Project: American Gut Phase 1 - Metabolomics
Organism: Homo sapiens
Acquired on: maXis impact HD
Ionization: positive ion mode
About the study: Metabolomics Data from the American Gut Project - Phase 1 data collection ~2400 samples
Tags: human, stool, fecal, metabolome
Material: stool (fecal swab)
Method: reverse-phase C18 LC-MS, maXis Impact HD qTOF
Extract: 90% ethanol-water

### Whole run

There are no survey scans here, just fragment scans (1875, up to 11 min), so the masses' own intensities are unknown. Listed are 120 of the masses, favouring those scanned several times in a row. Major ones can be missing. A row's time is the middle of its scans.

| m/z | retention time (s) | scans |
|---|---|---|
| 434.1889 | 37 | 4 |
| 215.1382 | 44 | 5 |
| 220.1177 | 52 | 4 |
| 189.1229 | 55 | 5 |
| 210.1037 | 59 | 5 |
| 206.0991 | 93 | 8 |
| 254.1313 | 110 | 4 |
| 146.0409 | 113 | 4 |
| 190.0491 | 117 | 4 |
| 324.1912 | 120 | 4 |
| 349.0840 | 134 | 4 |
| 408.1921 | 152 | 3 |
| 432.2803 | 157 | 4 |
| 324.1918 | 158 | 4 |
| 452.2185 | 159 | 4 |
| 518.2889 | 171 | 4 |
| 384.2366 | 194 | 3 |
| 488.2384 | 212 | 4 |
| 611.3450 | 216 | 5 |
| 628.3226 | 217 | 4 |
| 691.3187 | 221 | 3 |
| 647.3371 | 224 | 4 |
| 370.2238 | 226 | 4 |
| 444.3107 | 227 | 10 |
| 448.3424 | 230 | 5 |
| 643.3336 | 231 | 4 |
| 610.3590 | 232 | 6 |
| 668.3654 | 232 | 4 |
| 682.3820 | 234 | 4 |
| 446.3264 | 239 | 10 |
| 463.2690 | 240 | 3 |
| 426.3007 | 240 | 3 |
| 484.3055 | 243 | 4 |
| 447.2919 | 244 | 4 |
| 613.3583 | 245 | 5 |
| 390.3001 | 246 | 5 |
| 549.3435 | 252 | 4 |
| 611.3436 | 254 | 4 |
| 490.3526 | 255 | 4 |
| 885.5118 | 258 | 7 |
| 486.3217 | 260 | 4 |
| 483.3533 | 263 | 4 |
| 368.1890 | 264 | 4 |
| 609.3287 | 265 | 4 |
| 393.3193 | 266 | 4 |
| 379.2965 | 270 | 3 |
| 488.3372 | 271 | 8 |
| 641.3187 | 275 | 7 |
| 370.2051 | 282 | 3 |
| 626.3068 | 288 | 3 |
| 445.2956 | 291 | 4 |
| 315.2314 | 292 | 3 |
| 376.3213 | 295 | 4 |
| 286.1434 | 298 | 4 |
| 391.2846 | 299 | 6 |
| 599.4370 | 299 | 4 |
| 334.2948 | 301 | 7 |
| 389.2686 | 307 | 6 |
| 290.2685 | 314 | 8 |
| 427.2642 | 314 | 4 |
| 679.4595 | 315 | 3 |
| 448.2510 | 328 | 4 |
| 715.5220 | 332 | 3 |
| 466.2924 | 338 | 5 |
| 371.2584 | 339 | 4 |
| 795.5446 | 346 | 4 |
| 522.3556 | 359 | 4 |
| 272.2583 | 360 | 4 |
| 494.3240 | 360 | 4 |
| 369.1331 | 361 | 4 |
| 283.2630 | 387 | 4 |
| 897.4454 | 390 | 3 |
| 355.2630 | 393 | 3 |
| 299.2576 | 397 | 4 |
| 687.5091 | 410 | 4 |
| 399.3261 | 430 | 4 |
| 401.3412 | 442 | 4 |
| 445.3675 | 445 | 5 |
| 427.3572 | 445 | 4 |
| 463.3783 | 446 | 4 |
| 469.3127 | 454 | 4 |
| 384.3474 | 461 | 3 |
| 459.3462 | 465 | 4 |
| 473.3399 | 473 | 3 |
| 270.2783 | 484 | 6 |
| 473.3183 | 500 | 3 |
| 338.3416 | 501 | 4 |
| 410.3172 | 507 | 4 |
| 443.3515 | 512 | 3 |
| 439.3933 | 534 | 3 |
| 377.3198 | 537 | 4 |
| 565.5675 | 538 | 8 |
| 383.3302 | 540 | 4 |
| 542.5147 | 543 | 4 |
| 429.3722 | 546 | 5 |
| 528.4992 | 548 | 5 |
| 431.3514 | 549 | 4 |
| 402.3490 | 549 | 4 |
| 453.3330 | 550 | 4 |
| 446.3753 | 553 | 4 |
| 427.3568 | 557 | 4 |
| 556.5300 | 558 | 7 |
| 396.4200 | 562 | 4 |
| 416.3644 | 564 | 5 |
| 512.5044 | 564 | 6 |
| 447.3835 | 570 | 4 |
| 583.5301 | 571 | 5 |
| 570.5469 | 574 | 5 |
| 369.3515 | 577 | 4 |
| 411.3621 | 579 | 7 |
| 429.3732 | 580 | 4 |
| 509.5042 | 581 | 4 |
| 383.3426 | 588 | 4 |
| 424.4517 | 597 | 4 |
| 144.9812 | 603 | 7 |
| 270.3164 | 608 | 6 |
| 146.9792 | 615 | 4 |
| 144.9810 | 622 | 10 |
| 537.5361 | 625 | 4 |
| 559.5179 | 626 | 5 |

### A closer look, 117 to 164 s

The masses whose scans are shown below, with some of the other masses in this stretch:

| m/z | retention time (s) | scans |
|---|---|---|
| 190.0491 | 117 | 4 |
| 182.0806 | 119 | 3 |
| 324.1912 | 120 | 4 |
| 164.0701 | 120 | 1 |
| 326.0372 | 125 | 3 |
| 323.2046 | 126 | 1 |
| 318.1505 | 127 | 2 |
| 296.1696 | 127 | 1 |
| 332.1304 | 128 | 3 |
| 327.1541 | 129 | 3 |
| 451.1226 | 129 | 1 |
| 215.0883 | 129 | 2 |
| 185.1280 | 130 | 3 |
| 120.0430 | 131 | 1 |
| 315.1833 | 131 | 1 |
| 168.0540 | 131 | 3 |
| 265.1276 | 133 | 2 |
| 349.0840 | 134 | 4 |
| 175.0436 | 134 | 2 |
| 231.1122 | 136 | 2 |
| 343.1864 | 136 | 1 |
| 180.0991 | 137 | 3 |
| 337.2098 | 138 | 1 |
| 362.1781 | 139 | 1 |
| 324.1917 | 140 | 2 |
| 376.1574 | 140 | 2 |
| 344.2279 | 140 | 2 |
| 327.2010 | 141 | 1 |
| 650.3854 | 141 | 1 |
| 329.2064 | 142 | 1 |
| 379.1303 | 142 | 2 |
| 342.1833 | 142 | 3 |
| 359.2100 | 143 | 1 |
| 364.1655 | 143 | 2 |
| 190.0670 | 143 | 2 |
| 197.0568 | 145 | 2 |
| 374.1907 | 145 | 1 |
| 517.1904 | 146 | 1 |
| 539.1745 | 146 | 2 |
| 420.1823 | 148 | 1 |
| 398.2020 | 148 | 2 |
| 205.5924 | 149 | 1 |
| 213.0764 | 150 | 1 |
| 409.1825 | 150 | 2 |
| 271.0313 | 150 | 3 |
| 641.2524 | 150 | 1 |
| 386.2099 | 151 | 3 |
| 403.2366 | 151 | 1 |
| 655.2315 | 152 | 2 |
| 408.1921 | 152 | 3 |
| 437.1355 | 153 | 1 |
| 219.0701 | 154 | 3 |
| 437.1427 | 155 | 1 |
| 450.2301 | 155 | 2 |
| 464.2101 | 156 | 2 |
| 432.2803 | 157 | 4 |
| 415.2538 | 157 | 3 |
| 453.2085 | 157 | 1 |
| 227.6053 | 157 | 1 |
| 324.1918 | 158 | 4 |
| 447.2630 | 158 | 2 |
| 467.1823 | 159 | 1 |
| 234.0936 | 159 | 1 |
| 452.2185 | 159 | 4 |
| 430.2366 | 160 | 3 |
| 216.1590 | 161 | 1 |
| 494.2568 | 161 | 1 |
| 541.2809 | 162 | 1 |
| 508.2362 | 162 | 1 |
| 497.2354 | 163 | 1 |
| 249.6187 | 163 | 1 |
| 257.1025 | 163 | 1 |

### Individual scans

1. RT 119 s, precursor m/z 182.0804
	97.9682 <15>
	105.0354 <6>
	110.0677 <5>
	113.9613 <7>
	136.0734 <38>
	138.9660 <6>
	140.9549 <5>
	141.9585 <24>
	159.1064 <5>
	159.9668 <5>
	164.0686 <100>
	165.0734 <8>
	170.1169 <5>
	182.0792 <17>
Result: Ion formula probably C9H12NO3+. A better scan would help confirm this.

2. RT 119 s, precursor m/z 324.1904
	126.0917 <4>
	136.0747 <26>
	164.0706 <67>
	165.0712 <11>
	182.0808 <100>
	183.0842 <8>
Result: Ion formula probably C16H26N3O4+.
Fragment ions: 182.0808 C9H12NO3+ loss of C7H14N2O; 164.0706 C9H10NO2+ loss of C7H16N2O2; 136.0747 C8H10NO+ loss of C8H16N2O3; 126.0917 C7H12NO+ loss of C9H14N2O3

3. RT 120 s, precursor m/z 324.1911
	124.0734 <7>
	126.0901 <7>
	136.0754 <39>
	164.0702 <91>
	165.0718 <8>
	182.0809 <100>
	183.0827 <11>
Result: Ion formula probably C16H26N3O4+.
Fragment ions: 182.0809 C9H12NO3+ loss of C7H14N2O; 164.0702 C9H10NO2+ loss of C7H16N2O2; 136.0754 C8H10NO+ loss of C8H16N2O3; 126.0901 C7H12NO+ loss of C9H14N2O3

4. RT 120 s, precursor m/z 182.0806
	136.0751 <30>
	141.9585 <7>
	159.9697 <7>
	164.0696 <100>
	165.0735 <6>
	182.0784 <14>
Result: Likely formula C9H11NO3 ([M+H]+, ion C9H12NO3+). A better scan would help confirm this.
Fragment ions: 182.0784 C9H12NO3+ precursor; 164.0696 C9H10NO2+ loss of H2O; 136.0751 C8H10NO+ loss of CH2O2

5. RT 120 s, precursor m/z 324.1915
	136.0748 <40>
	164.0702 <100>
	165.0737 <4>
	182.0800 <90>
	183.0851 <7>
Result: Ion formula probably C16H26N3O4+.
Fragment ions: 182.0800 C9H12NO3+ loss of C7H14N2O; 164.0702 C9H10NO2+ loss of C7H16N2O2; 136.0748 C8H10NO+ loss of C8H16N2O3

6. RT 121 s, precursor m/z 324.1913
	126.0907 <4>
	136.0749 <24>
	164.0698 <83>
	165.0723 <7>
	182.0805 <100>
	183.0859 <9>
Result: Ion formula probably C16H26N3O4+.
Fragment ions: 182.0805 C9H12NO3+ loss of C7H14N2O; 164.0698 C9H10NO2+ loss of C7H16N2O2; 136.0749 C8H10NO+ loss of C8H16N2O3; 126.0907 C7H12NO+ loss of C9H14N2O3

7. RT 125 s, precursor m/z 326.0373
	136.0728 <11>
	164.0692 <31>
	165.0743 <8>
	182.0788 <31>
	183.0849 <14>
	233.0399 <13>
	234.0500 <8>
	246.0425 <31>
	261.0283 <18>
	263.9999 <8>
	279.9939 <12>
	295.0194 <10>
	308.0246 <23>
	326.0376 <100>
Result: [M+H]+ of C11H11N5O3S2, probably Urothion, CSc1c(C(O)CO)sc2nc3nc(N)[nH]c(=O)c3nc12.

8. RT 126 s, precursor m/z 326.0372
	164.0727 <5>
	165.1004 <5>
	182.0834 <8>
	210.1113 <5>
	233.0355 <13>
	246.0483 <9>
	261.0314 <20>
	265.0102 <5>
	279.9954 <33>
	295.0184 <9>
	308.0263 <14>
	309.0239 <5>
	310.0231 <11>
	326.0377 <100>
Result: [M+H]+ of C11H11N5O3S2, probably Urothion, CSc1c(C(O)CO)sc2nc3nc(N)[nH]c(=O)c3nc12.
Fragment ions: 326.0377 C11H12N5O3S2+ precursor; 308.0263 C11H10N5O2S2+ loss of H2O; 295.0184 C10H9N5O2S2+•; 279.9954 C9H6N5O2S2+ loss of C2H6O; 261.0314 C10H7N5O2S+•; 233.0355 C9H7N5OS+•
Chance of each structure for C11H11N5O3S2 [M+H]+: Urothion, CSc1c(C(O)CO)sc2nc3nc(N)[nH]c(=O)c3nc12: 72%; other: 28%

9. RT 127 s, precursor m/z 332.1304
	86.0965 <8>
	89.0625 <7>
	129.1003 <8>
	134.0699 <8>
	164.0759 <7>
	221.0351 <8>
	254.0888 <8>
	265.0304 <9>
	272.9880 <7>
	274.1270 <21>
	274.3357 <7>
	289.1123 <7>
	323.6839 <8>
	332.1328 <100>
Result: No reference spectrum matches. No formula scored well. Small ions: 86.0965 C5H12N+.

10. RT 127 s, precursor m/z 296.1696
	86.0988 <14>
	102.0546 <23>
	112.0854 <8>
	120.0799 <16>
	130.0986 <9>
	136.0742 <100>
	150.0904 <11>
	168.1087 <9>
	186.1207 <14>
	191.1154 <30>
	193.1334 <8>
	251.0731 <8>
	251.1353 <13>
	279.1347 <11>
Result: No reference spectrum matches. No formula scored well. Small ions: 102.0546 C4H8NO2+.

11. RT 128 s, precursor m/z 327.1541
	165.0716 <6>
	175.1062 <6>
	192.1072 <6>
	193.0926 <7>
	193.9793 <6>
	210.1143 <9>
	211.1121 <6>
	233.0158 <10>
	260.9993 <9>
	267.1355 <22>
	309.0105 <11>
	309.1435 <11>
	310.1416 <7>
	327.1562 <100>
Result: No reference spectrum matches. No formula scored well. Precursor loses H2O to 309.1435.

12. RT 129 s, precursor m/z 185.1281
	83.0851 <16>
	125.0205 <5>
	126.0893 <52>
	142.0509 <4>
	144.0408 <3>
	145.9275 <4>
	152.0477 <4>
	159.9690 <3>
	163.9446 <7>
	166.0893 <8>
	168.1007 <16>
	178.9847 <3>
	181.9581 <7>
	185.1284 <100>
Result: Likely formula C9H16N2O2 ([M+H]+, ion C9H17N2O2+).

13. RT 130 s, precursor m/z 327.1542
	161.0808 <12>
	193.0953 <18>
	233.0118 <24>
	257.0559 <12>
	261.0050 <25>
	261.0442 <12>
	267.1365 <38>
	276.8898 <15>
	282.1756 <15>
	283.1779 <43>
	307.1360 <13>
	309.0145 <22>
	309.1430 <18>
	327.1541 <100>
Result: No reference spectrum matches. No formula scored well. Precursor loses H2O to 309.1430.

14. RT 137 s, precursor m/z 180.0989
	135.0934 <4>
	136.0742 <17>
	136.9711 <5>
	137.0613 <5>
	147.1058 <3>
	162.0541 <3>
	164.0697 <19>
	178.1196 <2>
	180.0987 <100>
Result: Ion formula probably C8H15NNaO2+. A better scan would help confirm this.

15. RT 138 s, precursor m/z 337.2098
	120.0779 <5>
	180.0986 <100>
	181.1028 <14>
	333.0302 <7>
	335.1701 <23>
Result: Ion formula probably C16H30N2NaO4+. A better scan would help confirm this.
Fragment ions: 180.0986 C8H15NNaO2+ loss of C8H15NO2; 120.0779 C6H11NNa+

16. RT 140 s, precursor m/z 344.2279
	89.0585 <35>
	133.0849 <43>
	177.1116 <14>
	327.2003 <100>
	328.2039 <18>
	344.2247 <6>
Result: [M+NH4]+ of C14H30O8: heptaethylene glycol, OCCOCCOCCOCCOCCOCCOCCO.
Fragment ions: 344.2247 C14H34NO8+ precursor; 327.2003 C14H31O8+ loss of NH3; 177.1116 C8H17O4+ (piece *CCOCCOCCOCCO); 133.0849 C6H13O3+ (piece *CCOCCOCCO); 89.0585 C4H9O2+ (piece *CCOCCO)
Chance of each structure for C14H30O8 [M+NH4]+: heptaethylene glycol, OCCOCCOCCOCCOCCOCCOCCO: 97%; other: 3%

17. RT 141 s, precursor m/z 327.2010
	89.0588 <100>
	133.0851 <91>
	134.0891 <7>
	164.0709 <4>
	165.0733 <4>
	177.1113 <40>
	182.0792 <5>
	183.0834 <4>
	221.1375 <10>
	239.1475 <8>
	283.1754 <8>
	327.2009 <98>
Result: Appears at about the same time as scan 16, and together they fit one molecule, C14H30O8, as [M+NH4]+ there and [M+H]+ here. [M+H]+ of C14H30O8: heptaethylene glycol, OCCOCCOCCOCCOCCOCCOCCO.
Fragment ions: 327.2009 C14H31O8+ precursor; 239.1475 C10H23O6+ (piece *OCCOCCOCCOCCOCCO); 221.1375 C10H21O5+ (piece *CCOCCOCCOCCOCCO); 177.1113 C8H17O4+ (piece *CCOCCOCCOCCO); 133.0851 C6H13O3+ (piece *CCOCCOCCO); 89.0588 C4H9O2+ (piece *CCOCCO)
Chance of each structure for C14H30O8 [M+H]+: heptaethylene glycol, OCCOCCOCCOCCOCCOCCOCCO: 96%; other: 4%

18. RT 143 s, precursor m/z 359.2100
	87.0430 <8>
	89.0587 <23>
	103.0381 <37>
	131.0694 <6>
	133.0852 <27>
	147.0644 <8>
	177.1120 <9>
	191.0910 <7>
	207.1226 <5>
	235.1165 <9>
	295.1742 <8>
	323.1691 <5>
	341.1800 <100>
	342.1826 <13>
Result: Reads as magnesium adduct ion (MgC17H35O4S+).

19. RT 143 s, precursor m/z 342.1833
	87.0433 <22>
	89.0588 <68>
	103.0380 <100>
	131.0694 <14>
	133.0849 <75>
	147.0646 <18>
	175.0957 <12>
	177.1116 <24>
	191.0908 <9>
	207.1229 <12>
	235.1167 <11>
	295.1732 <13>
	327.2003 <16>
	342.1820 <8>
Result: Reads as magnesium adduct ion (MgC11H30N2O8+).

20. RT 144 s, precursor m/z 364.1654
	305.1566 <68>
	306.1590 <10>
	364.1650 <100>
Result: Ion formula probably C21H22N3O3+. A better scan would help confirm this.

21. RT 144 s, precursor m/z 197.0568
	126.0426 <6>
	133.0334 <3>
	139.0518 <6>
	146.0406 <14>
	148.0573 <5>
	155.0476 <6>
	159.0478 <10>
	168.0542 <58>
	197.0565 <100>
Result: Ion formula probably C11H10NaO2+. This ion alone may not settle the call.
Fragment ions: 168.0542 C10H9NaO+•; 155.0476 C11H7O+

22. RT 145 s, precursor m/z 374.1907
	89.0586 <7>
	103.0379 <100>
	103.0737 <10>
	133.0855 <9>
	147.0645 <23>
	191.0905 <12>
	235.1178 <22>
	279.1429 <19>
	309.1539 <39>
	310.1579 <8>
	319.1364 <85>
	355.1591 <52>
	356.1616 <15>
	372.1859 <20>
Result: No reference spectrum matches. No formula scored well. Small ions: 133.0855 C6H13O3+, 103.0379 C4H7O3+, 89.0586 C4H9O2+.

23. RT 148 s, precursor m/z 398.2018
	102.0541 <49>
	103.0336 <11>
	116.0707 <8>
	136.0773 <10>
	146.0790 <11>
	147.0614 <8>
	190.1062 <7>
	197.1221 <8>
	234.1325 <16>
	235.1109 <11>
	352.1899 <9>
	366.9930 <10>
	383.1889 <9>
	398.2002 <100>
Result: Ion formula probably C16H32NO10+.

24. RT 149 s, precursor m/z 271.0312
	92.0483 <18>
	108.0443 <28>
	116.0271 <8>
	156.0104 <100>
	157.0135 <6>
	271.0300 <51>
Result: [M+H]+ of C9H10N4O2S2: sulfamethizole, Cc1nnc(NS(=O)(=O)c2ccc(N)cc2)s1. Likely class: Benzene and substituted derivatives.
Fragment ions: 271.0300 C9H11N4O2S2+ precursor; 156.0104 C6H6NO2S+ (piece *S(=O)(=O)c1ccc(N)cc1); 116.0271 C3H6N3S+ loss of C6H5NO2S; 108.0443 C6H6NO+ loss of C3H5N3OS2; 92.0483 C6H6N+ (piece *c1ccc(N)cc1)
Chance of each structure for C9H10N4O2S2 [M+H]+: sulfamethizole, Cc1nnc(NS(=O)(=O)c2ccc(N)cc2)s1: 93%; other: 7%

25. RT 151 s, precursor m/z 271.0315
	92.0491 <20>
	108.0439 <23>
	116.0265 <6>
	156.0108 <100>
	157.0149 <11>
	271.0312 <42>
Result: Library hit: sulfamethizole; C9H10N4O2S2; [M+H]+; Cc1nnc(NS(=O)(=O)c2ccc(N)cc2)s1.
Fragment ions: 271.0312 C9H11N4O2S2+ precursor; 156.0108 C6H6NO2S+ (piece *S(=O)(=O)c1ccc(N)cc1); 116.0265 C3H6N3S+ loss of C6H5NO2S; 108.0439 C6H6NO+ loss of C3H5N3OS2; 92.0491 C6H6N+ (piece *c1ccc(N)cc1)

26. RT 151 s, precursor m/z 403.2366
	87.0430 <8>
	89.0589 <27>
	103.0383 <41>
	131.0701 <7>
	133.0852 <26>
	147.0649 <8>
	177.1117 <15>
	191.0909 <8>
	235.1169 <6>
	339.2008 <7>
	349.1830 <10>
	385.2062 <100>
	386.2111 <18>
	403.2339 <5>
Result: Reads as magnesium adduct ion (MgC14H36N4O6Na+).

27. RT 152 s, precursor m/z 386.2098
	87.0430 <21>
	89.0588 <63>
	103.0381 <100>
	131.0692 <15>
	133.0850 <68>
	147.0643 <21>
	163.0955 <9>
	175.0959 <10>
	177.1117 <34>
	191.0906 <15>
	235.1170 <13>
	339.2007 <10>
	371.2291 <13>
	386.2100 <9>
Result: Reads as magnesium adduct ion (MgC13H34N2O9+).

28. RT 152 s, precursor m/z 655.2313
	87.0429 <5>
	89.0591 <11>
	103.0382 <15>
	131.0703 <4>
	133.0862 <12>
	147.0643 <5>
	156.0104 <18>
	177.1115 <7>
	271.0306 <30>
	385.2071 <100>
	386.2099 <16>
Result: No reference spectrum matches. No formula scored well. Small ions: 103.0382 C4H7O3+, 89.0591 C4H9O2+.

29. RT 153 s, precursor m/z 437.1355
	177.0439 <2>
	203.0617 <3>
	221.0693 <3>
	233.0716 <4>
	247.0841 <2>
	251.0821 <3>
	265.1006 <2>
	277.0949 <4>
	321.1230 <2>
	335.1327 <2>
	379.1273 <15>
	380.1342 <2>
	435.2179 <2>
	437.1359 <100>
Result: Reads as metal adduct ion.

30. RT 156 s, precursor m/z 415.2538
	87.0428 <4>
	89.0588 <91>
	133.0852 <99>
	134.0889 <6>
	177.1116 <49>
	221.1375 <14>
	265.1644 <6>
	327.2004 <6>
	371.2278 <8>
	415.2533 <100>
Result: [M+H]+ of Nonaethylene glycol (C18H38O10); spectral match. OCCOCCOCCOCCOCCOCCOCCOCCOCCO.
Fragment ions: 415.2533 C18H39O10+ precursor; 327.2004 C14H31O8+ (piece *OCCOCCOCCOCCOCCOCCOCCO); 265.1644 C12H25O6+ (piece *CCOCCOCCOCCOCCOCCO); 221.1375 C10H21O5+ (piece *CCOCCOCCOCCOCCO); 177.1116 C8H17O4+ (piece *CCOCCOCCOCCO); 133.0852 C6H13O3+ (piece *CCOCCOCCO); 89.0588 C4H9O2+ (piece *CCOCCO); 87.0428 C4H7O2+

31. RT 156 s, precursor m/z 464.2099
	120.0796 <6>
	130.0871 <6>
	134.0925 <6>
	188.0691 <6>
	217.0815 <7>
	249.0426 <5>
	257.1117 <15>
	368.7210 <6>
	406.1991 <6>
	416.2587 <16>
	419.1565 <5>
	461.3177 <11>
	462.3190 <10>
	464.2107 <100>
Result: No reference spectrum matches. No formula scored well. Small ions: 120.0796 C8H10N+.

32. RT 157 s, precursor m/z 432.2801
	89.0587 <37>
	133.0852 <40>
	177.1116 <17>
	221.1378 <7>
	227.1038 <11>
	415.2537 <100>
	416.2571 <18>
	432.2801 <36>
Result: Elutes with scan 30, and together they fit one molecule, C18H38O10, as [M+H]+ there and [M+NH4]+ here. [M+NH4]+ of C18H38O10, probably Nonaethylene glycol, OCCOCCOCCOCCOCCOCCOCCOCCOCCO. Likely class: Organooxygen compounds.
Fragment ions: 432.2801 C18H42NO10+ precursor; 415.2537 C18H39O10+ loss of NH3; 221.1378 C10H21O5+ (piece *CCOCCOCCOCCOCCO); 177.1116 C8H17O4+ (piece *CCOCCOCCOCCO); 133.0852 C6H13O3+ (piece *CCOCCOCCO); 89.0587 C4H9O2+ (piece *CCOCCO)
Chance of each structure for C18H38O10 [M+NH4]+: Nonaethylene glycol, OCCOCCOCCOCCOCCOCCOCCOCCOCCO: 87%; other: 13%

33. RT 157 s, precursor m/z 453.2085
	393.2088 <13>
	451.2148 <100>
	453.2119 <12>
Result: Comes out with scan 30, and the two masses fit one molecule, C18H38O10, as [M+H]+ there and [M+K]+ here. The ion is then C18H38KO10+.

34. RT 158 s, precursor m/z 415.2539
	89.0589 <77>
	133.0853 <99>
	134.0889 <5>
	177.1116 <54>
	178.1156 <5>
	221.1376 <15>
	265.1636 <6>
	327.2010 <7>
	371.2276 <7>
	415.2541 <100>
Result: C18H38O10, seen as [M+H]+. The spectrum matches Nonaethylene glycol, OCCOCCOCCOCCOCCOCCOCCOCCOCCO (MSI level 2).
Fragment ions: 415.2541 C18H39O10+ precursor; 327.2010 C14H31O8+ (piece *OCCOCCOCCOCCOCCOCCOCCO); 265.1636 C12H25O6+ (piece *CCOCCOCCOCCOCCOCCO); 221.1376 C10H21O5+ (piece *CCOCCOCCOCCOCCO); 177.1116 C8H17O4+ (piece *CCOCCOCCOCCO); 133.0853 C6H13O3+ (piece *CCOCCOCCO); 89.0589 C4H9O2+ (piece *CCOCCO)

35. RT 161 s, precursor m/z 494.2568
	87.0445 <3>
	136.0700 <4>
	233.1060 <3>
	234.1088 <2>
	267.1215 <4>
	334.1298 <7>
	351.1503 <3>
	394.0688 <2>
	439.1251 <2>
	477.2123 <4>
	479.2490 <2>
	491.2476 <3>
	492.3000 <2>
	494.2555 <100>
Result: Ion formula probably C20H41NNaO11+. This ion alone may not settle the call.

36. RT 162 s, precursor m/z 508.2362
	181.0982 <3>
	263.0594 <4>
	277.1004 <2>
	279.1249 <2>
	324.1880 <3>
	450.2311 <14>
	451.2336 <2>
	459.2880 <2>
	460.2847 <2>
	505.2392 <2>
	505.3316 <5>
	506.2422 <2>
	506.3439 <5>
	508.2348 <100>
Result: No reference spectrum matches. No formula scored well.

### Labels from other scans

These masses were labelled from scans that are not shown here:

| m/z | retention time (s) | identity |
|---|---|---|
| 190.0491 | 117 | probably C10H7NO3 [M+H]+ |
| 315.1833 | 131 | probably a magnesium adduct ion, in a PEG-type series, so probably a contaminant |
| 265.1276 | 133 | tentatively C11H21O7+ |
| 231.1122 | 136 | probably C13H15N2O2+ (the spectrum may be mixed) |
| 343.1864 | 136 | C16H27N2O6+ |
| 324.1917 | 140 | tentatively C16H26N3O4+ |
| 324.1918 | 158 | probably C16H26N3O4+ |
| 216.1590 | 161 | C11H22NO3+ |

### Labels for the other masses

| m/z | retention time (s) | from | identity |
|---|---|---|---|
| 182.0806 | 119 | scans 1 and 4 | probably C9H11NO3 [M+H]+ |
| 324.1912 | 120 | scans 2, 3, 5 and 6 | tentatively C16H26N3O4+ |
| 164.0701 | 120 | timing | probably [M+H-H2O]+ of the molecule that gives 182.0806 (C9H11NO3) |
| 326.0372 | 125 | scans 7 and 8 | likely Urothion, C11H11N5O3S2 [M+H]+ |
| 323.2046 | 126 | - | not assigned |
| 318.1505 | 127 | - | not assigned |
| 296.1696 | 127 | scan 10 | not assigned |
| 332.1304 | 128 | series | probably a PEG-type polymer or detergent, in a series 44.026 Da apart in neutral mass |
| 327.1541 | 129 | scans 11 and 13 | not assigned |
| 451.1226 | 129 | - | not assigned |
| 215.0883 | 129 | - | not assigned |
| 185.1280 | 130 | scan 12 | probably C9H16N2O2 [M+H]+ |
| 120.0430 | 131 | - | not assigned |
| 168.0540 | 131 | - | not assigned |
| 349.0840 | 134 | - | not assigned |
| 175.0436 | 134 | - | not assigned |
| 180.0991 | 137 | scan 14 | tentatively C8H15NNaO2+ |
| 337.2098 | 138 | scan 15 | tentatively C16H30N2NaO4+ |
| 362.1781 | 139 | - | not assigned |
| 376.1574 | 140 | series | probably a PEG-type polymer or detergent, in a series 44.026 Da apart in neutral mass |
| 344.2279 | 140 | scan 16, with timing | probably [M+NH4]+ of the molecule that gives 327.2010 (heptaethylene glycol), usually a lab contaminant |
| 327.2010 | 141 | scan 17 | heptaethylene glycol, C14H30O8 [M+H]+, usually a lab contaminant |
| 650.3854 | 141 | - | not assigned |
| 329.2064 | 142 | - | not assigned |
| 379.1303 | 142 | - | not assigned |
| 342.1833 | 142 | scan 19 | probably a magnesium adduct ion, in a PEG-type series, so probably a contaminant |
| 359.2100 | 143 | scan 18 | probably a magnesium adduct ion, in a PEG-type series, so probably a contaminant |
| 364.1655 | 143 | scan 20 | tentatively C21H22N3O3+ |
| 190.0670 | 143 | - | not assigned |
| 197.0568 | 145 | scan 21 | tentatively C11H10NaO2+ |
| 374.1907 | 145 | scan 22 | not assigned |
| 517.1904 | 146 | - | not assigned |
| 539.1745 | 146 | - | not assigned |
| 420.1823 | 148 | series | probably a PEG-type polymer or detergent, in a series 44.026 Da apart in neutral mass |
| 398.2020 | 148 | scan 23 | tentatively C16H32NO10+ |
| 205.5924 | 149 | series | probably a PEG-type polymer or detergent, in a series 44.026 Da apart in neutral mass |
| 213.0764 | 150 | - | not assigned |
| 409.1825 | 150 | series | probably a PEG-type polymer or detergent, in a series 44.026 Da apart in neutral mass |
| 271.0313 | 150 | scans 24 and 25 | sulfamethizole, C9H10N4O2S2 [M+H]+, often an added standard |
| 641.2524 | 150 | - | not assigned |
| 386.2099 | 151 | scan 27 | probably a magnesium adduct ion, in a PEG-type series, so probably a contaminant |
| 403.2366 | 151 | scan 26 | probably a magnesium adduct ion, in a PEG-type series, so probably a contaminant |
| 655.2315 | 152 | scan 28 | not assigned |
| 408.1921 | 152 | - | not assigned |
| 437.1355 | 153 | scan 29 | probably a metal adduct ion |
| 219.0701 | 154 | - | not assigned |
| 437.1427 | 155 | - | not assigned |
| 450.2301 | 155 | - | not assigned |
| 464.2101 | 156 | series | probably a PEG-type polymer or detergent, in a series 44.026 Da apart in neutral mass |
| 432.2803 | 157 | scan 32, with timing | probably [M+NH4]+ of the molecule that gives 415.2538 (putatively Nonaethylene glycol), usually a lab contaminant |
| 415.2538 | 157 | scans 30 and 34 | putatively Nonaethylene glycol, C18H38O10 [M+H]+, usually a lab contaminant |
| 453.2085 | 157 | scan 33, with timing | probably [M+K]+ of the molecule that gives 415.2538 (putatively Nonaethylene glycol), usually a lab contaminant |
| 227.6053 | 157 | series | probably a PEG-type polymer or detergent, in a series 44.026 Da apart in neutral mass |
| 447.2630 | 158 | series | probably a PEG-type polymer or detergent, in a series 44.026 Da apart in neutral mass |
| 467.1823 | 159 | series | probably a PEG-type polymer or detergent, in a series 44.026 Da apart in neutral mass |
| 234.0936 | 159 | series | probably a PEG-type polymer or detergent, in a series 44.026 Da apart in neutral mass |
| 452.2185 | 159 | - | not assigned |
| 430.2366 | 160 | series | probably a PEG-type polymer or detergent, in a series 44.026 Da apart in neutral mass |
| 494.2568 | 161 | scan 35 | tentatively C20H41NNaO11+ |
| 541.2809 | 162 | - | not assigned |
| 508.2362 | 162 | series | probably a PEG-type polymer or detergent, in a series 44.026 Da apart in neutral mass |
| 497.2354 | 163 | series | probably a PEG-type polymer or detergent, in a series 44.026 Da apart in neutral mass |
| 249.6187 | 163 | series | probably a PEG-type polymer or detergent, in a series 44.026 Da apart in neutral mass |
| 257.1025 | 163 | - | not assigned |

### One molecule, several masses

- At 119 s, 2 masses probably come from one molecule, C9H11NO3: 182.0806 [M+H]+ and 164.0701 [M+H-H2O]+.
- At 141 s, 2 masses probably come from one molecule, heptaethylene glycol (C14H30O8), usually a lab contaminant: 327.2010 [M+H]+ and 344.2279 [M+NH4]+.
- At 157 s, 3 masses probably come from one molecule, putatively Nonaethylene glycol (C18H38O10), usually a lab contaminant: 415.2538 [M+H]+, 432.2803 [M+NH4]+ and 453.2085 [M+K]+.